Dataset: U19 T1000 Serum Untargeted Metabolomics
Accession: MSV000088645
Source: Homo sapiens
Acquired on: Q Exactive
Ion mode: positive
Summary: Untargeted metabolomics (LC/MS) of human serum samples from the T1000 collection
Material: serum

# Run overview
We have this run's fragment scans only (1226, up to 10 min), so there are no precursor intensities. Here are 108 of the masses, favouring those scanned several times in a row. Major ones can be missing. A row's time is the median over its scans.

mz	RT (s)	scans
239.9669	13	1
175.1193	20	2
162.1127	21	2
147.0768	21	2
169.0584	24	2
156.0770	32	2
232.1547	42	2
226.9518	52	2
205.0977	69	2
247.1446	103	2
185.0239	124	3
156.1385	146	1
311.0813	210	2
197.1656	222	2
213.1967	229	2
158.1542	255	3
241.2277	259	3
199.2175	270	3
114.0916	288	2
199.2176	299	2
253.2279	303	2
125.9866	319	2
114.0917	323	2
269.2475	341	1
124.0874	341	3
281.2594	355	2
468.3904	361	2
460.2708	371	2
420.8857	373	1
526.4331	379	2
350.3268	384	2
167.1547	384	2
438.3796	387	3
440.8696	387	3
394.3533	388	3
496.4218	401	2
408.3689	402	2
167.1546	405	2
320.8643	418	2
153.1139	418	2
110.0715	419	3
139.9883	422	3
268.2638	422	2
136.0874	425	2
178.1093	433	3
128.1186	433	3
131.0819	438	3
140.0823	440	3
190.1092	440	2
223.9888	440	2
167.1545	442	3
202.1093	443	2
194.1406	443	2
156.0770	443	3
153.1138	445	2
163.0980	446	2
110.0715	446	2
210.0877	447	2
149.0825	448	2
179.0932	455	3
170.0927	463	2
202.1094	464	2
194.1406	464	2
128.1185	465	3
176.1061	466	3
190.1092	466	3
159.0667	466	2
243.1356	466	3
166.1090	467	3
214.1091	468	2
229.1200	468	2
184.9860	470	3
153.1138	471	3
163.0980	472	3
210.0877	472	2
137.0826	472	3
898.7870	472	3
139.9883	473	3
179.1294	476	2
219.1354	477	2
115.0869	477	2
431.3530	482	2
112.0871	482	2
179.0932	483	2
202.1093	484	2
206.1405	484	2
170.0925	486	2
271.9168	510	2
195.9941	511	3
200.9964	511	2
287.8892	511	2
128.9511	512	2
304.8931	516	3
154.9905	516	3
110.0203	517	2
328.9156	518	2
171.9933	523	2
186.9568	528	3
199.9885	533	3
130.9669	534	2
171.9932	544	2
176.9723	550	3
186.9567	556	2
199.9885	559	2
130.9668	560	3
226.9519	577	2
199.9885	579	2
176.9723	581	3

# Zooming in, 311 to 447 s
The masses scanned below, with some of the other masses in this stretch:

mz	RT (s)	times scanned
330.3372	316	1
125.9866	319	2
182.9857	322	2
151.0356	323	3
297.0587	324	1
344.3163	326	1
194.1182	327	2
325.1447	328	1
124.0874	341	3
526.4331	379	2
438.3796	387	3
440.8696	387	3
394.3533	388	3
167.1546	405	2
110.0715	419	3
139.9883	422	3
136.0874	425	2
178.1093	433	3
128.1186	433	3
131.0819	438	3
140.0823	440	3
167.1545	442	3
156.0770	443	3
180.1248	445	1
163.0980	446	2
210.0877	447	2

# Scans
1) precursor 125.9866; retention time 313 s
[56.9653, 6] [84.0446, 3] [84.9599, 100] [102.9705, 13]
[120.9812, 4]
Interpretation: Likely calcium adduct ion: CaC3H4NO2+. Confidence 0.65.

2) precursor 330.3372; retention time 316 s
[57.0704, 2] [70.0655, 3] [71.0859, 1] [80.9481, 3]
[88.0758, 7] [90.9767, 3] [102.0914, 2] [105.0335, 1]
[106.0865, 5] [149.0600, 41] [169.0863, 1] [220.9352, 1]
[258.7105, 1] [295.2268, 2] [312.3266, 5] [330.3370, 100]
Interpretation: Likely formula C20H40O2 ([M+NH4]+, ion C20H44NO2+).

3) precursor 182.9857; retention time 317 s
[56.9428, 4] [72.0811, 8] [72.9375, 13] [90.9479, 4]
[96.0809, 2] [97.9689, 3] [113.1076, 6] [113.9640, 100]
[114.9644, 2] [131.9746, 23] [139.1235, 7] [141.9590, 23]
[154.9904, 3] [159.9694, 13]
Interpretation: Likely inorganic or metal-containing ion. Confidence 0.80.

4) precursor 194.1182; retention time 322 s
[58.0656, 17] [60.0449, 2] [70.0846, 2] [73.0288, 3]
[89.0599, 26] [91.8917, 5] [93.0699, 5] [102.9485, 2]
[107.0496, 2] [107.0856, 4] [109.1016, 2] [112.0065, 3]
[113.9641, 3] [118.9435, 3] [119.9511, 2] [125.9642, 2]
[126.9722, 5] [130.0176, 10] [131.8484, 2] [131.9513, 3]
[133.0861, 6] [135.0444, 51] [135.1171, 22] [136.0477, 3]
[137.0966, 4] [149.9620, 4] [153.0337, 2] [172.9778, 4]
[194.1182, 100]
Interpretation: Ion formula probably C11H16NO2+. Confidence 0.66.
Peak formulas, by exact mass:
  194.1182: precursor
  137.0966: C9H13O+ loss of C2H3NO
  135.1171: C10H15+ loss of CHNO2
  135.0444: C8H7O2+ loss of C3H9N
  109.1016: C8H13+ loss of C3H3NO2
  107.0856: C8H11+ loss of C3H5NO2
  93.0699: C7H9+
  73.0288: C3H5O2+
  60.0449: C2H6NO+
  58.0656: C3H8N+
Possible structures for C11H16NO2 [M]+ (probability):
  38% (3-carboxyphenyl)methyl-trimethylazanium, C[N+](C)(C)Cc1cccc(C(=O)O)c1
  5% (4-carboxyphenyl)methyl-trimethylazanium, C[N+](C)(C)Cc1ccc(C(=O)O)cc1
  57% other

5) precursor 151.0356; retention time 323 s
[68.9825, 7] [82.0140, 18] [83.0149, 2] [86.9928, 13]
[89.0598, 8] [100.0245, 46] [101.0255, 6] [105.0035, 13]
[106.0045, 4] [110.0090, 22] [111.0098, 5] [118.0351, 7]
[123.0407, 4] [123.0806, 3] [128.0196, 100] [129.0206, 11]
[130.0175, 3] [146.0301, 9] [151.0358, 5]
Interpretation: Likely magnesium adduct ion: MgC5H7N2O2+. Confidence 0.79.

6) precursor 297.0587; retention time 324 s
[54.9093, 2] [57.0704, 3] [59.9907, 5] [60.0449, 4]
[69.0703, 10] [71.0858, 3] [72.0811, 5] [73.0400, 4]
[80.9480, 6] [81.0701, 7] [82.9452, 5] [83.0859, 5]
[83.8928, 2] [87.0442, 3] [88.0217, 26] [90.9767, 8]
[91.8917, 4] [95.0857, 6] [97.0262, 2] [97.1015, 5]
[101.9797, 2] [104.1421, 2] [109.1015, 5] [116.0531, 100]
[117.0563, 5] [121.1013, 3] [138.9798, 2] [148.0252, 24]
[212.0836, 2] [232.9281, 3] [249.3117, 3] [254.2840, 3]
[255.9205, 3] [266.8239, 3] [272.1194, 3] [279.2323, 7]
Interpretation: Fragments with one fitting formula: 95.0857 C7H11+, 83.0859 C6H11+, 81.0701 C6H9+, 72.0811 C4H10N+, 69.0703 C5H9+. No confident formula. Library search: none.

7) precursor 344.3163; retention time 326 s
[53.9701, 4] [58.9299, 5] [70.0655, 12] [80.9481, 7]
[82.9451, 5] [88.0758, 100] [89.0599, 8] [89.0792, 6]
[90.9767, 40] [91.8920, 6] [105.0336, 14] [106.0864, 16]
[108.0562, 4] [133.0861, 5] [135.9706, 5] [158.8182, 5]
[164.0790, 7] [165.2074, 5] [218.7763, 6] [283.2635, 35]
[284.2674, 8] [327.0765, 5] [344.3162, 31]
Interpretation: Tentatively N,N-bis(2-hydroxyethyl)hexadecanamide, CCCCCCCCCCCCCCCC(=O)N(CCO)CCO or a related isomer (C20H41NO3, [M+H]+). Confidence 0.56. Likely class: Fatty Acyls.
Peak formulas, by exact mass:
  344.3162: precursor
  283.2635: C18H35O2+ loss of C2H7NO
  106.0864: C4H12NO2+
  88.0758: C4H10NO+
  70.0655: C4H8N+

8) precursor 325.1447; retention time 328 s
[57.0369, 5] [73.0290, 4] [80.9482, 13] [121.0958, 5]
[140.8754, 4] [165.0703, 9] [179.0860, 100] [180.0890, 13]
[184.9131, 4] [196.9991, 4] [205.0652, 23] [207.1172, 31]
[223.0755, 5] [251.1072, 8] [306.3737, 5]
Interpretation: Ion formula C20H21O4+; adduct and structure open. Confidence 1.00.
Peak formulas, by exact mass:
  251.1072: C17H15O2+ loss of C3H6O2
  223.0755: C15H11O2+
  207.1172: C16H15+
  205.0652: C15H9O+
  179.0860: C14H11+
  165.0703: C13H9+
  73.0290: C3H5O2+

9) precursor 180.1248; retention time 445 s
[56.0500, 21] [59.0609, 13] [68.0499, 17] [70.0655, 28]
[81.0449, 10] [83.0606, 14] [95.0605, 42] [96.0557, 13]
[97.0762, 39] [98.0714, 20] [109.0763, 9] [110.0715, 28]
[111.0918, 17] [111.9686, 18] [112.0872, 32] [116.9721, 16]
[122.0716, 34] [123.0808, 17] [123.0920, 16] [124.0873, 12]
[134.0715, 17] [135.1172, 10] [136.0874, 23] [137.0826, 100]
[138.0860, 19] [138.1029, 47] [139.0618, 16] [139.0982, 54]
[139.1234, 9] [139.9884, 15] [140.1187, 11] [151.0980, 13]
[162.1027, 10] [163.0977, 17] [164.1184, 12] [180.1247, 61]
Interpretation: Ion formula probably C8H14N5+. Confidence 0.58.
Peak formulas, by exact mass:
  180.1247: precursor
  163.0977: C8H11N4+ loss of NH3
  151.0980: C7H11N4+ loss of CH3N
  140.1187: C7H14N3+ loss of CN2
  139.0982: C6H11N4+ loss of C2H3N
  138.1029: C7H12N3+ loss of CH2N2
  137.0826: C6H9N4+ loss of C2H5N
  136.0874: C7H10N3+ loss of CH4N2
  134.0715: C7H8N3+ loss of CH6N2
  124.0873: C6H10N3+ loss of C2H4N2
  123.0920: C7H11N2+ loss of CH3N3
  122.0716: C6H8N3+ loss of C2H6N2
  112.0872: C5H10N3+ loss of C3H4N2
  111.0918: C6H11N2+ loss of C2H3N3
  110.0715: C5H8N3+ loss of C3H6N2
  109.0763: C6H9N2+ loss of C2H5N3
  98.0714: C4H8N3+ loss of C4H6N2
  97.0762: C5H9N2+ loss of C3H5N3
  96.0557: C4H6N3+ loss of C4H8N2
  95.0605: C5H7N2+ loss of C3H7N3
  83.0606: C4H7N2+ loss of C4H7N3
  81.0449: C4H5N2+ loss of C4H9N3
  70.0655: C4H8N+
  68.0499: C4H6N+
  59.0609: C2H7N2+
  56.0500: C3H6N+

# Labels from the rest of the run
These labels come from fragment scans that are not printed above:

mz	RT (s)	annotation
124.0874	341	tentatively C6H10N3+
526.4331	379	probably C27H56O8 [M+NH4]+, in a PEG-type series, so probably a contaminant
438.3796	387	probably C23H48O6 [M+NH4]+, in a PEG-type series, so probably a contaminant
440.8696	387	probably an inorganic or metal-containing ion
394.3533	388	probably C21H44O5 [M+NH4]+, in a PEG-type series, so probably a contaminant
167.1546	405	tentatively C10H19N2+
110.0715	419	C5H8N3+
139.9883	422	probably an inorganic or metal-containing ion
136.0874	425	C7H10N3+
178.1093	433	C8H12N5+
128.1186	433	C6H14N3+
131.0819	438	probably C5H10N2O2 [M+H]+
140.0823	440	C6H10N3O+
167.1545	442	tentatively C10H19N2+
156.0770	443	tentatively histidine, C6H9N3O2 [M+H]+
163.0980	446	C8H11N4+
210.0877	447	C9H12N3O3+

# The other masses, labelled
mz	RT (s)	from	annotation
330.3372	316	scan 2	probably C20H40O2 [M+NH4]+
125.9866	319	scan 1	probably a calcium adduct ion
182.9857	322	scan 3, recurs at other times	probably an inorganic or metal-containing ion (perhaps background, or a peak's tail)
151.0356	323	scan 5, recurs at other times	probably a magnesium adduct ion (perhaps background, or a peak's tail)
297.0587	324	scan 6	unassigned
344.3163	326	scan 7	tentatively N,N-bis(2-hydroxyethyl)hexadecanamide or an isomer, C20H41NO3 [M+H]+, usually a lab contaminant
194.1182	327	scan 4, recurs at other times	tentatively C11H16NO2+ (perhaps background, or a peak's tail)
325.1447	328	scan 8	C20H21O4+
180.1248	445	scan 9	tentatively C8H14N5+